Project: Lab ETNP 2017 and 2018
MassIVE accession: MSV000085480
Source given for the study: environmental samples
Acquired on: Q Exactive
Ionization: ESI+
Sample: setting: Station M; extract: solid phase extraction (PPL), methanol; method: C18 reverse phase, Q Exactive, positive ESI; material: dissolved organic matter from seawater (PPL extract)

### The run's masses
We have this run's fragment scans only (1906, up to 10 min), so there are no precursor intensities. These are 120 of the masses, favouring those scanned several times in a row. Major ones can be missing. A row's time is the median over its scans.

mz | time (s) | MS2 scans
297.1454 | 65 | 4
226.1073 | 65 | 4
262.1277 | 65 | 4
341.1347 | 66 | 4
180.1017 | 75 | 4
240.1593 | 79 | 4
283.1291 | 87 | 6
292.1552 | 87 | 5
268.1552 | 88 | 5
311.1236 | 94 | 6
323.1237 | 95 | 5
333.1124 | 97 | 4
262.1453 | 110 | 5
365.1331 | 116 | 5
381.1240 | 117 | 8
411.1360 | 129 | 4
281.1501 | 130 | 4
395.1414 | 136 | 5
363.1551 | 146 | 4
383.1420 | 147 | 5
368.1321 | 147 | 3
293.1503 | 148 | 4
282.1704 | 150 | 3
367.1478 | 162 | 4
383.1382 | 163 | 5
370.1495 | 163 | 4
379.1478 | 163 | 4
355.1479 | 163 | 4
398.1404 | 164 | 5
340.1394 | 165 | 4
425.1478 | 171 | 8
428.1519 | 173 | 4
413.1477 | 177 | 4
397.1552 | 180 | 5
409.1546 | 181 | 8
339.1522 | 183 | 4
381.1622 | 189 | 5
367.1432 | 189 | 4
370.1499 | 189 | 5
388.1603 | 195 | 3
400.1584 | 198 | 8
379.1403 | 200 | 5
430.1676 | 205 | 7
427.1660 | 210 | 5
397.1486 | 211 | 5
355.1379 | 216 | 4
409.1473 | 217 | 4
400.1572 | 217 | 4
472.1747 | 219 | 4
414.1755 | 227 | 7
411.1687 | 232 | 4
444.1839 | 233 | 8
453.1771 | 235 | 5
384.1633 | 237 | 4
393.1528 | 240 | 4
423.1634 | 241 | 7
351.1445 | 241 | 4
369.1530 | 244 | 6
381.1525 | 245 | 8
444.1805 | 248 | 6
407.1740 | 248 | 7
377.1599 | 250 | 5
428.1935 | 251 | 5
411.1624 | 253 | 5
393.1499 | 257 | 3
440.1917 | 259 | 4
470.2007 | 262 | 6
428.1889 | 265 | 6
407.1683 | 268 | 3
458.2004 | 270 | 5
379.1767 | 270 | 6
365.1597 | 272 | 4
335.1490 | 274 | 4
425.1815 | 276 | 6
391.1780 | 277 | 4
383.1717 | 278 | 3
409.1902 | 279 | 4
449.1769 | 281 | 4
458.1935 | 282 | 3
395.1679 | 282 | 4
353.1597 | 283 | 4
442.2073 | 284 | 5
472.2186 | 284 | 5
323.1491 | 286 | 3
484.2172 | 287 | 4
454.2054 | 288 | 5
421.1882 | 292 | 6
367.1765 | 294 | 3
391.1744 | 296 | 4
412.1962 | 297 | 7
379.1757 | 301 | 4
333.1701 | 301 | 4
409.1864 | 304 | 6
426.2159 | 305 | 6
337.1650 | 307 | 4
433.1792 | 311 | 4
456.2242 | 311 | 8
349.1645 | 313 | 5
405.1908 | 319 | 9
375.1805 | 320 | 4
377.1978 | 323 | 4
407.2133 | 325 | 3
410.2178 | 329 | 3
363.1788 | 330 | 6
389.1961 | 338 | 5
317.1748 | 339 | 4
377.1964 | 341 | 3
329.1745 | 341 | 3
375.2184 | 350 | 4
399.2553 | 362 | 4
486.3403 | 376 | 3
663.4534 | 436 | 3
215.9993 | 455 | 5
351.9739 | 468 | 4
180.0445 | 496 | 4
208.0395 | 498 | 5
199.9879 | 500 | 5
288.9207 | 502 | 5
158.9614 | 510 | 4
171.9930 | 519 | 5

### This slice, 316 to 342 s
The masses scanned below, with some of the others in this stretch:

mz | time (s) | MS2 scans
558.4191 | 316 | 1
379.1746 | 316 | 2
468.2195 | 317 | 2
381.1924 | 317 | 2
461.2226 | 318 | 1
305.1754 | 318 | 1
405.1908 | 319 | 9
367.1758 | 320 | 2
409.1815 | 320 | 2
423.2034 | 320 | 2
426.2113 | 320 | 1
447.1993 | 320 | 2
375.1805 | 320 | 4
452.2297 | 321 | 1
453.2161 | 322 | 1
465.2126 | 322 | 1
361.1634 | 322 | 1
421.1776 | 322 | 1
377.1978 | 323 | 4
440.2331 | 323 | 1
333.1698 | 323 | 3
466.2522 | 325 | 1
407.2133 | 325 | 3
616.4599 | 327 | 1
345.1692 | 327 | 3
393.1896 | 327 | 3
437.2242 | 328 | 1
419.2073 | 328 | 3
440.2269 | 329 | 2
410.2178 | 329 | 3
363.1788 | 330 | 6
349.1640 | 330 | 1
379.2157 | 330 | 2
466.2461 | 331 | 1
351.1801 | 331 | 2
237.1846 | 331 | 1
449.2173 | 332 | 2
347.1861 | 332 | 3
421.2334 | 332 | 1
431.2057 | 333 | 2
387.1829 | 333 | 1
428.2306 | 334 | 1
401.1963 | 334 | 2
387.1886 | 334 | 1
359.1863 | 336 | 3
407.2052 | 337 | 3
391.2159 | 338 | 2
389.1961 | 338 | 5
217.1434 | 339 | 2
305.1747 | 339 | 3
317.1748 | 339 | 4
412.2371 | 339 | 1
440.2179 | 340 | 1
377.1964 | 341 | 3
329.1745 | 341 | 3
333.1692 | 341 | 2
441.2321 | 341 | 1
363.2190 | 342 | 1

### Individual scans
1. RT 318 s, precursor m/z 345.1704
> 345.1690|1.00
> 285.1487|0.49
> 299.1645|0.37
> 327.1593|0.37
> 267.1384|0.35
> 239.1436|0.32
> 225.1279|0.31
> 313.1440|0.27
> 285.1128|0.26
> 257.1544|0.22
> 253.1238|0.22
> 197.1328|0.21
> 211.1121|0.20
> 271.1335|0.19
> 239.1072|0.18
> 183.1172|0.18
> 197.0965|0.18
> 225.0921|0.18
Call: The ion is C20H25O5+. Confidence 1.00.
Peaks: m/z 345.1690 C20H25O5+ (precursor); m/z 327.1593 C20H23O4+ (H2O lost); m/z 313.1440 C19H21O4+ (CH4O lost); m/z 299.1645 C19H23O3+ (CH2O2 lost); m/z 285.1487 C18H21O3+ (C2H4O2 lost); m/z 285.1128 C17H17O4+ (C3H8O lost); m/z 271.1335 C17H19O3+ (C3H6O2 lost); m/z 267.1384 C18H19O2+ (C2H6O3 lost); m/z 257.1544 C17H21O2+ (C3H4O3 lost); m/z 239.1436 C17H19O+; m/z 239.1072 C16H15O2+; m/z 225.1279 C16H17O+; m/z 225.0921 C15H13O2+; m/z 211.1121 C15H15O+; m/z 197.1328 C15H17+; m/z 197.0965 C14H13O+; m/z 183.1172 C14H15+

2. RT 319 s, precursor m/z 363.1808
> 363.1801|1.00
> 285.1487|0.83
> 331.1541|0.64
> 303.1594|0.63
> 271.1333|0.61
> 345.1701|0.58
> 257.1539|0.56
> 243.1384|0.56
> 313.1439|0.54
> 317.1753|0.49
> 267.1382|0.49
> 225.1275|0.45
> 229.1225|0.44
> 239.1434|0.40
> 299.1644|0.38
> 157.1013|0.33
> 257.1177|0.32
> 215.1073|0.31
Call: The ion is C20H27O6+. Confidence 1.00.
Peaks: m/z 363.1801 C20H27O6+ (precursor); m/z 345.1701 C20H25O5+ (H2O lost); m/z 331.1541 C19H23O5+ (CH4O lost); m/z 317.1753 C19H25O4+ (CH2O2 lost); m/z 313.1439 C19H21O4+; m/z 303.1594 C18H23O4+ (C2H4O2 lost); m/z 299.1644 C19H23O3+ (CH2O2 + H2O lost); m/z 285.1487 C18H21O3+ (C2H6O3 lost); m/z 271.1333 C17H19O3+ (C3H8O3 lost); m/z 267.1382 C18H19O2+; m/z 257.1539 C17H21O2+; m/z 257.1177 C16H17O3+; m/z 243.1384 C16H19O2+; m/z 239.1434 C17H19O+; m/z 229.1225 C15H17O2+; m/z 225.1275 C16H17O+; m/z 215.1073 C14H15O2+; m/z 157.1013 C12H13+

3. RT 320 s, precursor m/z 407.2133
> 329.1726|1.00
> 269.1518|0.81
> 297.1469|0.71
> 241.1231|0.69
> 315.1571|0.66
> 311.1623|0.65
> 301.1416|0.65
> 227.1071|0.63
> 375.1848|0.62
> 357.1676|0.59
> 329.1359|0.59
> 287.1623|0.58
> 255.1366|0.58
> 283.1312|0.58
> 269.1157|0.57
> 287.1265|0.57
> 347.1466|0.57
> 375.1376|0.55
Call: Reads as calcium adduct ion (CaC16H37N3O4S+). Confidence 0.71.

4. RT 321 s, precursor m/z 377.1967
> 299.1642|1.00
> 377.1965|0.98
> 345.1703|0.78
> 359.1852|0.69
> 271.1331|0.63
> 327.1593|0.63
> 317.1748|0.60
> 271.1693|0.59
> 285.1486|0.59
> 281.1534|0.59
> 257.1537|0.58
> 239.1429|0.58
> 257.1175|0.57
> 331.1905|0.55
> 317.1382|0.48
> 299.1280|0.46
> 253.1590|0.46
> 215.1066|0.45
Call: The ion is C21H29O6+. Confidence 1.00.
Peaks: m/z 377.1965 C21H29O6+ (precursor); m/z 359.1852 C21H27O5+ (H2O lost); m/z 345.1703 C20H25O5+ (CH4O lost); m/z 331.1905 C20H27O4+ (CH2O2 lost); m/z 327.1593 C20H23O4+; m/z 317.1748 C19H25O4+ (C2H4O2 lost); m/z 317.1382 C18H21O5+ (C3H8O lost); m/z 299.1642 C19H23O3+ (C2H6O3 lost); m/z 299.1280 C18H19O4+; m/z 285.1486 C18H21O3+ (C3H8O3 lost); m/z 281.1534 C19H21O2+; m/z 271.1693 C18H23O2+; m/z 271.1331 C17H19O3+; m/z 257.1537 C17H21O2+; m/z 257.1175 C16H17O3+; m/z 253.1590 C18H21O+; m/z 239.1429 C17H19O+; m/z 215.1066 C14H15O2+

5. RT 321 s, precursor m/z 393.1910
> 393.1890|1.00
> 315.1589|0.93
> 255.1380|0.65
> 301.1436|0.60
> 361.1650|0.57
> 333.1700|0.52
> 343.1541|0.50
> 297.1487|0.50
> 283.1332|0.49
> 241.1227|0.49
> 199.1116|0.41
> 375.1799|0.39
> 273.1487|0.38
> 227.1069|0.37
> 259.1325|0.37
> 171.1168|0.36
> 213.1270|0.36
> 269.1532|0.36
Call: The ion is C21H29O7+. Confidence 1.00.
Peaks: m/z 393.1890 C21H29O7+ (precursor); m/z 375.1799 C21H27O6+ (H2O lost); m/z 361.1650 C20H25O6+ (CH4O lost); m/z 343.1541 C20H23O5+; m/z 333.1700 C19H25O5+ (C2H4O2 lost); m/z 315.1589 C19H23O4+ (C2H6O3 lost); m/z 301.1436 C18H21O4+ (C3H8O3 lost); m/z 297.1487 C19H21O3+; m/z 283.1332 C18H19O3+; m/z 273.1487 C17H21O3+; m/z 269.1532 C18H21O2+; m/z 259.1325 C16H19O3+; m/z 255.1380 C17H19O2+; m/z 241.1227 C16H17O2+; m/z 227.1069 C15H15O2+; m/z 213.1270 C15H17O+; m/z 199.1116 C14H15O+; m/z 171.1168 C13H15+

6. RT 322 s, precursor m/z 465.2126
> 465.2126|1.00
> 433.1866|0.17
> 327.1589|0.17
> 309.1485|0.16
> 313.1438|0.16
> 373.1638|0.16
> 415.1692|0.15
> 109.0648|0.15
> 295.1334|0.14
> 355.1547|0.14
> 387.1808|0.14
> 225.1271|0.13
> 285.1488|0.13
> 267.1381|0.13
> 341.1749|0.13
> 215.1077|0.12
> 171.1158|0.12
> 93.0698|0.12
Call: Tentative composition C24H33O9+. Confidence 0.57.
Peaks: m/z 465.2126 C24H33O9+ (precursor); m/z 433.1866 C23H29O8+ (CH4O lost); m/z 387.1808 C22H27O6+ (C2H6O3 lost); m/z 373.1638 C21H25O6+ (C3H8O3 lost); m/z 355.1547 C21H23O5+; m/z 341.1749 C21H25O4+; m/z 327.1589 C20H23O4+; m/z 313.1438 C19H21O4+; m/z 285.1488 C18H21O3+; m/z 267.1381 C18H19O2+; m/z 225.1271 C16H17O+; m/z 215.1077 C14H15O2+; m/z 109.0648 C7H9O+; m/z 93.0698 C7H9+
Candidates for C24H32O9 [M+H]+, with the chance of each: Renillafoulin A, CC(=O)OC1CCC(C)=CC2OC(=O)C(C)C2(O)C(OC(C)=O)C2C(C)(O)C(=O)C=CC12C: 0.10; other: 0.90

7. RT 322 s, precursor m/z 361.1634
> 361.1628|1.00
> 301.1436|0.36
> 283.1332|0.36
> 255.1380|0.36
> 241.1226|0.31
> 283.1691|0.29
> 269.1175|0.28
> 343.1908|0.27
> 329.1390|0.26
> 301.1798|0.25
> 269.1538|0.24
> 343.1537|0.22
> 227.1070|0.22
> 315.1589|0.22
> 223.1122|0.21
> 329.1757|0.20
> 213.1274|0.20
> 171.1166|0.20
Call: Tentative composition C20H25O6+. A better scan would help confirm this. Confidence 0.81.
Peaks: m/z 361.1628 C20H25O6+ (precursor); m/z 343.1537 C20H23O5+ (H2O lost); m/z 329.1390 C19H21O5+ (CH4O lost); m/z 315.1589 C19H23O4+ (CH2O2 lost); m/z 301.1436 C18H21O4+ (C2H4O2 lost); m/z 283.1691 C19H23O2+ (CH2O4 lost); m/z 283.1332 C18H19O3+ (C2H6O3 lost); m/z 269.1538 C18H21O2+ (C2H4O4 lost); m/z 269.1175 C17H17O3+ (C3H8O3 lost); m/z 255.1380 C17H19O2+; m/z 241.1226 C16H17O2+; m/z 227.1070 C15H15O2+; m/z 223.1122 C16H15O+; m/z 213.1274 C15H17O+; m/z 171.1166 C13H15+

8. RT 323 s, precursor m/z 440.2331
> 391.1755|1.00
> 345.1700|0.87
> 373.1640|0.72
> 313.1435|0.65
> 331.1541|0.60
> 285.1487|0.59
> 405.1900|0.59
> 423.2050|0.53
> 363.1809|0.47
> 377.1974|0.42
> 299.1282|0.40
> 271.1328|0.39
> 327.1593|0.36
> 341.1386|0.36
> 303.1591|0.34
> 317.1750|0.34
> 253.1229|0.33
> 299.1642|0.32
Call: Tentative composition C25H31FN3O3+. Confidence 0.56.
Peaks: m/z 377.1974 C24H27NO3+•; m/z 327.1593 C18H21N3O3+•; m/z 317.1750 C17H23N3O3+•; m/z 313.1435 C17H19N3O3+•; m/z 303.1591 C16H21N3O3+•; m/z 299.1642 C19H23O3+; m/z 285.1487 C18H21O3+; m/z 271.1328 C17H19O3+

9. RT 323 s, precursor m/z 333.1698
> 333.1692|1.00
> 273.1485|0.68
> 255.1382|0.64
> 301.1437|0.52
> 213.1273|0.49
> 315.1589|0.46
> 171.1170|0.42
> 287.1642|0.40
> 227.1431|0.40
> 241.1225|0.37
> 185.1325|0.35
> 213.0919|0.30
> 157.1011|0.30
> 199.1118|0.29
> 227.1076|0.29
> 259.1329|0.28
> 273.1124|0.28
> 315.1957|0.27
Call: The ion is C19H25O5+. Confidence 1.00.
Peaks: m/z 333.1692 C19H25O5+ (precursor); m/z 315.1589 C19H23O4+ (H2O lost); m/z 301.1437 C18H21O4+ (CH4O lost); m/z 287.1642 C18H23O3+ (CH2O2 lost); m/z 273.1485 C17H21O3+ (C2H4O2 lost); m/z 273.1124 C16H17O4+ (C3H8O lost); m/z 259.1329 C16H19O3+ (C3H6O2 lost); m/z 255.1382 C17H19O2+ (C2H6O3 lost); m/z 241.1225 C16H17O2+ (C3H8O3 lost); m/z 227.1431 C16H19O+; m/z 227.1076 C15H15O2+; m/z 213.1273 C15H17O+; m/z 213.0919 C14H13O2+; m/z 199.1118 C14H15O+; m/z 185.1325 C14H17+; m/z 171.1170 C13H15+; m/z 157.1011 C12H13+

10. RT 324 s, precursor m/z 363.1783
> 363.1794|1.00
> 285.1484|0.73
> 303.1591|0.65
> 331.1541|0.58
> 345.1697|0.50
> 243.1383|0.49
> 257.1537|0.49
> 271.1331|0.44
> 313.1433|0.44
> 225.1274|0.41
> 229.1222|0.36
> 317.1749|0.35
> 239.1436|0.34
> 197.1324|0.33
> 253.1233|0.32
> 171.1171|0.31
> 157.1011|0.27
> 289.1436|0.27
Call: C20H27O6+; most likely C20H26O6 as [M+H]+. No structure assigned. Confidence 0.90.
Peaks: m/z 363.1794 C20H27O6+ (precursor); m/z 345.1697 C20H25O5+ (H2O lost); m/z 331.1541 C19H23O5+ (CH4O lost); m/z 317.1749 C19H25O4+ (CH2O2 lost); m/z 313.1433 C19H21O4+; m/z 303.1591 C18H23O4+ (C2H4O2 lost); m/z 289.1436 C17H21O4+ (C3H6O2 lost); m/z 285.1484 C18H21O3+ (C2H6O3 lost); m/z 271.1331 C17H19O3+ (C3H8O3 lost); m/z 257.1537 C17H21O2+; m/z 253.1233 C17H17O2+; m/z 243.1383 C16H19O2+; m/z 239.1436 C17H19O+; m/z 229.1222 C15H17O2+; m/z 225.1274 C16H17O+; m/z 197.1324 C15H17+; m/z 171.1171 C13H15+; m/z 157.1011 C12H13+

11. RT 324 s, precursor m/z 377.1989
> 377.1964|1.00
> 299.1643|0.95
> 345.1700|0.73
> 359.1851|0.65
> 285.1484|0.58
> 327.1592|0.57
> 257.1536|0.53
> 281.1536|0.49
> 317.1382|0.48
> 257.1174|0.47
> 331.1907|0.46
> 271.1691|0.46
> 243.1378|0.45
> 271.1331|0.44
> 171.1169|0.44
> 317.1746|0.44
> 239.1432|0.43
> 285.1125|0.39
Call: C21H29O6+; most likely C21H28O6 as [M+H]+. No structure assigned. Confidence 0.71.
Peaks: m/z 377.1964 C21H29O6+ (precursor); m/z 359.1851 C21H27O5+ (H2O lost); m/z 345.1700 C20H25O5+ (CH4O lost); m/z 331.1907 C20H27O4+ (CH2O2 lost); m/z 327.1592 C20H23O4+; m/z 317.1746 C19H25O4+ (C2H4O2 lost); m/z 317.1382 C18H21O5+ (C3H8O lost); m/z 299.1643 C19H23O3+ (C2H6O3 lost); m/z 285.1484 C18H21O3+ (C3H8O3 lost); m/z 281.1536 C19H21O2+; m/z 271.1691 C18H23O2+; m/z 271.1331 C17H19O3+; m/z 257.1536 C17H21O2+; m/z 257.1174 C16H17O3+; m/z 243.1378 C16H19O2+; m/z 239.1432 C17H19O+; m/z 171.1169 C13H15+

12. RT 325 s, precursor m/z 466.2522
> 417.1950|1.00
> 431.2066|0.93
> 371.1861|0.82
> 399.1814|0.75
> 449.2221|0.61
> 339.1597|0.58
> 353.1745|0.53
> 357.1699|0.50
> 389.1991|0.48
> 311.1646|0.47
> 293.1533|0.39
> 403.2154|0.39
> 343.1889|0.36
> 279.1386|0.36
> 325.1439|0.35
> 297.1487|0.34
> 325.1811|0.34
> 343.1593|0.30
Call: Not annotated.

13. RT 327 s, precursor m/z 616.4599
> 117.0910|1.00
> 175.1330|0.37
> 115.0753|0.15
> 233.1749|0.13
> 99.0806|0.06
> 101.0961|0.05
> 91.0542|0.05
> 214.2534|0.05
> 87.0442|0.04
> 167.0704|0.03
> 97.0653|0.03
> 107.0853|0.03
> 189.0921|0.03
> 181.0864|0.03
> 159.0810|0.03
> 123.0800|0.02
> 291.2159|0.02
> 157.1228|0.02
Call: [M+NH4]+ of C30H62O11: PPG (10), CC(O)COC(C)COC(C)COC(C)COC(C)COC(C)COC(C)COC(C)COC(C)COC(C)CO, or an isomer much like it. Confidence 0.92.
Peaks: m/z 233.1749 C12H25O4+; m/z 214.2534 C14H32N+; m/z 175.1330 C9H19O3+; m/z 117.0910 C6H13O2+; m/z 115.0753 C6H11O2+; m/z 101.0961 C6H13O+; m/z 99.0806 C6H11O+; m/z 91.0542 C7H7+
Candidates for C30H62O11 [M+NH4]+, with the chance of each: PPG (10), CC(O)COC(C)COC(C)COC(C)COC(C)COC(C)COC(C)COC(C)COC(C)COC(C)CO: 0.46; CC(O)COC(C)COC(C)COC(C)COC(C)COCC(C)OCC(C)OCC(C)OCC(C)OCC(C)O: 0.10; other: 0.44

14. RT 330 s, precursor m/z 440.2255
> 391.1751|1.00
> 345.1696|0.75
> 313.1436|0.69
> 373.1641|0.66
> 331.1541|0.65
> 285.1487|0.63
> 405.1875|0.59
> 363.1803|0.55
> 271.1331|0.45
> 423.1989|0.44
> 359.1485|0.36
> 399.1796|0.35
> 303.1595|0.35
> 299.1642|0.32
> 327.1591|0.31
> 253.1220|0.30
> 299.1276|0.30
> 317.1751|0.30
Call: C22H34NO8+; most likely C22H30O8 as [M+NH4]+. No structure assigned. Confidence 0.97.
Peaks: m/z 391.1751 C21H27O7+; m/z 373.1641 C21H25O6+; m/z 363.1803 C20H27O6+ (C2H7NO2 lost); m/z 359.1485 C20H23O6+; m/z 345.1696 C20H25O5+; m/z 331.1541 C19H23O5+; m/z 327.1591 C20H23O4+; m/z 317.1751 C19H25O4+; m/z 313.1436 C19H21O4+; m/z 303.1595 C18H23O4+; m/z 299.1642 C19H23O3+

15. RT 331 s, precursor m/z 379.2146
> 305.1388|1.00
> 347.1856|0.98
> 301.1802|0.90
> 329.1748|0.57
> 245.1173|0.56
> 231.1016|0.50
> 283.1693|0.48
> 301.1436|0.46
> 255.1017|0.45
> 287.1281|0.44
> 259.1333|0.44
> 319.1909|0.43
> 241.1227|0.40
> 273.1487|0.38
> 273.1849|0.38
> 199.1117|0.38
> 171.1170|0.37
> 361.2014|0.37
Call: Reads as calcium adduct ion (CaC17H38NO3Cl+). Confidence 0.51.

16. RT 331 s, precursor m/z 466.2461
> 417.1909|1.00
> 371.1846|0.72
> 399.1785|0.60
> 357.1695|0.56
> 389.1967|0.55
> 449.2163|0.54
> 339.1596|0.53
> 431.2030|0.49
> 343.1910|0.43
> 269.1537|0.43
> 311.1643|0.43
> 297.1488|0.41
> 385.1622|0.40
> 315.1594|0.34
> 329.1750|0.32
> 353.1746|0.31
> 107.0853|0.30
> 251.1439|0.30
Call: C24H36NO8+; most likely C24H32O8 as [M+NH4]+. No structure assigned. Confidence 0.96.
Peaks: m/z 449.2163 C24H33O8+ (NH3 lost); m/z 417.1909 C23H29O7+; m/z 399.1785 C23H27O6+; m/z 389.1967 C22H29O6+ (C2H7NO2 lost); m/z 371.1846 C22H27O5+; m/z 357.1695 C21H25O5+; m/z 353.1746 C22H25O4+; m/z 343.1910 C21H27O4+; m/z 339.1596 C21H23O4+; m/z 329.1750 C20H25O4+; m/z 315.1594 C19H23O4+; m/z 269.1537 C18H21O2+; m/z 251.1439 C18H19O+; m/z 107.0853 C8H11+

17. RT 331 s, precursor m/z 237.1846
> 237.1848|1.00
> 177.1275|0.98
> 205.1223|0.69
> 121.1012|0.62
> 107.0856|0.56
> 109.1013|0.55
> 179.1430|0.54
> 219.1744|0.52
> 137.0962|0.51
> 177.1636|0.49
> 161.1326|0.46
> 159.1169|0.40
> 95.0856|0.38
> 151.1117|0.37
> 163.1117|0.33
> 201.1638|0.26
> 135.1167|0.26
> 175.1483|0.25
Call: The ion is C15H25O2+. Confidence 1.00.
Peaks: m/z 237.1848 C15H25O2+ (precursor); m/z 219.1744 C15H23O+ (H2O lost); m/z 201.1638 C15H21+ (2 H2O lost); m/z 179.1430 C12H19O+ (C3H6O lost); m/z 177.1636 C13H21+ (C2H4O2 lost); m/z 177.1275 C12H17O+ (C3H8O lost); m/z 175.1483 C13H19+ (C2H6O2 lost); m/z 163.1117 C11H15O+ (C4H10O lost); m/z 161.1326 C12H17+ (C3H8O2 lost); m/z 159.1169 C12H15+; m/z 151.1117 C10H15O+ (C5H10O lost); m/z 137.0962 C9H13O+; m/z 135.1167 C10H15+; m/z 121.1012 C9H13+; m/z 109.1013 C8H13+; m/z 107.0856 C8H11+; m/z 95.0856 C7H11+

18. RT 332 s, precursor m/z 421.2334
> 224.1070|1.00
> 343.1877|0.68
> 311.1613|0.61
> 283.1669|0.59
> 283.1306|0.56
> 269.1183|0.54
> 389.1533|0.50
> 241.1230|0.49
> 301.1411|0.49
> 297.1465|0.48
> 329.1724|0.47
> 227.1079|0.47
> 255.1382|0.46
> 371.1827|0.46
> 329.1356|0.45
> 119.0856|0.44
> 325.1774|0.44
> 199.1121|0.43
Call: Tentative composition C18H39NaO7P+. The call may need more than this one scan. Confidence 0.60.
Peaks: m/z 343.1877 C14H32O7P+ (C4H7Na lost); m/z 329.1724 C13H30O7P+ (C5H9Na lost); m/z 325.1774 C14H30O6P+ (C4H9NaO lost); m/z 311.1613 C13H28O6P+; m/z 301.1411 C11H26O7P+; m/z 297.1465 C12H26O6P+; m/z 283.1306 C11H24O6P+; m/z 199.1121 C14H15O+; m/z 119.0856 C9H11+
Candidates for C18H39O7P [M+Na]+, with the chance of each: Tri(butoxyethyl)phosphate, CCCCOCCOP(=O)(OCCOCCCC)OCCOCCCC: 0.47; other: 0.53

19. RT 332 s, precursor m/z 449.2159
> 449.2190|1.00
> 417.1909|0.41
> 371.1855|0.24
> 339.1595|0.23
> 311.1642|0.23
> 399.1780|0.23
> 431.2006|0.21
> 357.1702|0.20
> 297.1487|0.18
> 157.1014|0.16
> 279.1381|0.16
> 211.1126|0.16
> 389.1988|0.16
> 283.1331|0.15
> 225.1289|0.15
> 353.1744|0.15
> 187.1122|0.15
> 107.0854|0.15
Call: C24H33O8+; most likely C24H32O8 as [M+H]+. No structure assigned. Confidence 0.84.
Peaks: m/z 449.2190 C24H33O8+ (precursor); m/z 417.1909 C23H29O7+ (CH4O lost); m/z 371.1855 C22H27O5+ (C2H6O3 lost); m/z 357.1702 C21H25O5+ (C3H8O3 lost); m/z 353.1744 C22H25O4+; m/z 339.1595 C21H23O4+; m/z 311.1642 C20H23O3+; m/z 297.1487 C19H21O3+; m/z 283.1331 C18H19O3+; m/z 211.1126 C15H15O+; m/z 187.1122 C13H15O+; m/z 157.1014 C12H13+; m/z 107.0854 C8H11+

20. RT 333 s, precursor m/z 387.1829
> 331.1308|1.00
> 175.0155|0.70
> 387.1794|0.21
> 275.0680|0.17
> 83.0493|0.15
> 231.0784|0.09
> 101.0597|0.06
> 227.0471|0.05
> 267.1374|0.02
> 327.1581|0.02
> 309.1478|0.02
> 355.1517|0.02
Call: By mass alone: 101.0597 C5H9O2+, 83.0493 C5H7O+.

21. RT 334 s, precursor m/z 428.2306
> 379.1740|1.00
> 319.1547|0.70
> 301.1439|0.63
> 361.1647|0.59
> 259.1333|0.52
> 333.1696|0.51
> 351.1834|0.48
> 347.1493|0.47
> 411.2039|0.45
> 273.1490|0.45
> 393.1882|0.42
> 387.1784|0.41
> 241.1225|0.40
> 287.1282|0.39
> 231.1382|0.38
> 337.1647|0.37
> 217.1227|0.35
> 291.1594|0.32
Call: Precursor loses NH3 to 411.2039.

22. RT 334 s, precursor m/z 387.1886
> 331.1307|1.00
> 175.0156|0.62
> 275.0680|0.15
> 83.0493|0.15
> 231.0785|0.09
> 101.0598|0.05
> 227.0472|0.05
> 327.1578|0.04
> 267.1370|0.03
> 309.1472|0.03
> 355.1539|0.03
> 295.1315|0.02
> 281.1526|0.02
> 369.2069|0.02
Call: By mass alone: 101.0598 C5H9O2+, 83.0493 C5H7O+.

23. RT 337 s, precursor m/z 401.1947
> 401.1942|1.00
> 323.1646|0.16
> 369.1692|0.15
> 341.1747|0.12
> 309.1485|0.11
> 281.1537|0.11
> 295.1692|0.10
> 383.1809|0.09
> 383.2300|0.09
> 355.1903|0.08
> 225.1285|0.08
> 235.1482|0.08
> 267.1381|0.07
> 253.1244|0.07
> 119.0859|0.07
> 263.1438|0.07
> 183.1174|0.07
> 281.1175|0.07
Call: The ion is C23H29O6+. Confidence 0.97.
Peaks: m/z 401.1942 C23H29O6+ (precursor); m/z 369.1692 C22H25O5+ (CH4O lost); m/z 355.1903 C22H27O4+ (CH2O2 lost); m/z 341.1747 C21H25O4+ (C2H4O2 lost); m/z 323.1646 C21H23O3+ (C2H6O3 lost); m/z 309.1485 C20H21O3+ (C3H8O3 lost); m/z 295.1692 C20H23O2+; m/z 281.1537 C19H21O2+; m/z 281.1175 C18H17O3+; m/z 267.1381 C18H19O2+; m/z 263.1438 C19H19O+; m/z 235.1482 C18H19+; m/z 225.1285 C16H17O+; m/z 183.1174 C14H15+; m/z 119.0859 C9H11+

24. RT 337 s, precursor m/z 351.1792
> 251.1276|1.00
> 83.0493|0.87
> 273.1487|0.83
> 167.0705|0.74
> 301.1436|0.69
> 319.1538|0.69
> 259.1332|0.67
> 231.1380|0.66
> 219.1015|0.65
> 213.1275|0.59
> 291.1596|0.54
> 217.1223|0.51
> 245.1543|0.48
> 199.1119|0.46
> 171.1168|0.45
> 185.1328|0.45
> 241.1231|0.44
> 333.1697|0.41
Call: Precursor loses H2O to 333.1697, CH4O to 319.1538, C6H12O6 to 171.1168. Tentative formulas, best first: C19H27O6+ 0.88. If right, neutral C19H26O6, [M+H]+. Assuming C19H27O6+: peaks explained: 333.1697 C19H25O5+, 319.1538 C18H23O5+, 301.1436 C18H21O4+, 291.1596 C17H23O4+, 273.1487 C17H21O3+, 259.1332 C16H19O3+, 251.1276 C14H19O4+, 245.1543 C16H21O2+, 241.1231 C16H17O2+, 231.1380 C15H19O2+, 219.1015 C13H15O3+, 217.1223 C14H17O2+, 213.1275 C15H17O+, 199.1119 C14H15O+, 185.1328 C14H17+, 171.1168 C13H15+, 167.0705 C9H11O3+, 83.0493 C5H7O+.

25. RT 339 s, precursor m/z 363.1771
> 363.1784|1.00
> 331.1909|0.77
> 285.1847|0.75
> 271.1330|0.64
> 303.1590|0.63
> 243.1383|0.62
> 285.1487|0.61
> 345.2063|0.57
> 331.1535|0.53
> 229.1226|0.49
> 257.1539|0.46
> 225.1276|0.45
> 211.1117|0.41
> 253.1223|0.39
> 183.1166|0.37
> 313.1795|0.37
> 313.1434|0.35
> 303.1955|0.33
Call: Reads as calcium adduct ion (CaC18H31N2OS+). Confidence 0.53.

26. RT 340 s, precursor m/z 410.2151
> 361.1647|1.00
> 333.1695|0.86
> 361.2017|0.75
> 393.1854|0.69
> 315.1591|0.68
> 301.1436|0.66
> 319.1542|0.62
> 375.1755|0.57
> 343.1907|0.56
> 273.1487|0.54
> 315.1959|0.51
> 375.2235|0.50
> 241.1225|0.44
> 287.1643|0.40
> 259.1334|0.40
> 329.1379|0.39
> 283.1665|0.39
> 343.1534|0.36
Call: C21H32NO7+; most likely C21H28O7 as [M+NH4]+. No structure assigned. Confidence 0.95.
Peaks: m/z 361.1647 C20H25O6+; m/z 343.1534 C20H23O5+; m/z 333.1695 C19H25O5+ (C2H7NO2 lost); m/z 329.1379 C19H21O5+; m/z 319.1542 C18H23O5+ (C3H9NO2 lost); m/z 315.1959 C20H27O3+ (CH5NO4 lost); m/z 315.1591 C19H23O4+; m/z 301.1436 C18H21O4+; m/z 287.1643 C18H23O3+; m/z 273.1487 C17H21O3+; m/z 259.1334 C16H19O3+

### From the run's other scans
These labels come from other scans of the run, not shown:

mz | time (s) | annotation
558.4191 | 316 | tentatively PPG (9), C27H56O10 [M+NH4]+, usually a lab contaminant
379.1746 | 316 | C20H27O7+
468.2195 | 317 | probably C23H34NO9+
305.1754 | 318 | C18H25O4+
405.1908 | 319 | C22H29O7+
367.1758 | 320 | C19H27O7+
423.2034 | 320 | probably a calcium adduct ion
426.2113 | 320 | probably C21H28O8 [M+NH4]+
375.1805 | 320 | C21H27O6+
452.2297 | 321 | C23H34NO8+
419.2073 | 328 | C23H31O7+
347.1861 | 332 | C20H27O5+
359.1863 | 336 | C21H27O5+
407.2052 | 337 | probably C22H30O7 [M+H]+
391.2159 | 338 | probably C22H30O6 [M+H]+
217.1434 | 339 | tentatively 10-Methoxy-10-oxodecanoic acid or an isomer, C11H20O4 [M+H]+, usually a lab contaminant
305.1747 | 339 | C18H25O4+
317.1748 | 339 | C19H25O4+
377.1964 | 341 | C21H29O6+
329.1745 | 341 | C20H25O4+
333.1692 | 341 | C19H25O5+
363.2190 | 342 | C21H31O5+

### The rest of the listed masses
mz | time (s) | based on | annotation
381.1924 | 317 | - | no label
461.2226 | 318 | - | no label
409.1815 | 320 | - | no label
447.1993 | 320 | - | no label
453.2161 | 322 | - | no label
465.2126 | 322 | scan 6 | tentatively C24H33O9+
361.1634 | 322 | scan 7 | tentatively C20H25O6+
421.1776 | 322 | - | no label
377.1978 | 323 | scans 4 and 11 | probably C21H28O6 [M+H]+
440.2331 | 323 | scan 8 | tentatively C25H31FN3O3+
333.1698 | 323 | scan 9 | C19H25O5+
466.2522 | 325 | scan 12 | no label
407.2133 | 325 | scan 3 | probably a calcium adduct ion
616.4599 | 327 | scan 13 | PPG (10) or an isomer, C30H62O11 [M+NH4]+, usually a lab contaminant
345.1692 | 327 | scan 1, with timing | probably [M+H-H2O]+ of the molecule that gives 363.1788 (C20H26O6)
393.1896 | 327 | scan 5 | C21H29O7+
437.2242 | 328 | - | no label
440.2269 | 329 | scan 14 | probably C22H30O8 [M+NH4]+
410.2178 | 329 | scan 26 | probably C21H28O7 [M+NH4]+
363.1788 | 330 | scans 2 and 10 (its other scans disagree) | probably C20H26O6 [M+H]+
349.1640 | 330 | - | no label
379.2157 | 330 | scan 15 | probably a calcium adduct ion
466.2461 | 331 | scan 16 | probably C24H32O8 [M+NH4]+
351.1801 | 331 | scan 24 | no label
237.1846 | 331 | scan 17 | C15H25O2+
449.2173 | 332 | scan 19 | probably C24H32O8 [M+H]+
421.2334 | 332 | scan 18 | tentatively C18H39NaO7P+
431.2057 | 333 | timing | probably [M+H-H2O]+ of the molecule that gives 449.2173 (C24H32O8)
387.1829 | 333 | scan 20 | no label
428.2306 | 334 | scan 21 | no label
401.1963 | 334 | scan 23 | C23H29O6+
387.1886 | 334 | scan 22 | no label
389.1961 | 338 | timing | probably [M+H-H2O]+ of the molecule that gives 407.2052 (C22H30O7)
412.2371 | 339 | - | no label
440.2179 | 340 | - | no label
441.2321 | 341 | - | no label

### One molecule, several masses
- At 330 s, 2 masses probably come from one molecule, C20H26O6: 363.1788 [M+H]+ and 345.1692 [M+H-H2O]+.
- At 332 s, 2 masses probably come from one molecule, C24H32O8: 449.2173 [M+H]+ and 431.2057 [M+H-H2O]+.
- At 337 s, 2 masses probably come from one molecule, C22H30O7: 407.2052 [M+H]+ and 389.1961 [M+H-H2O]+.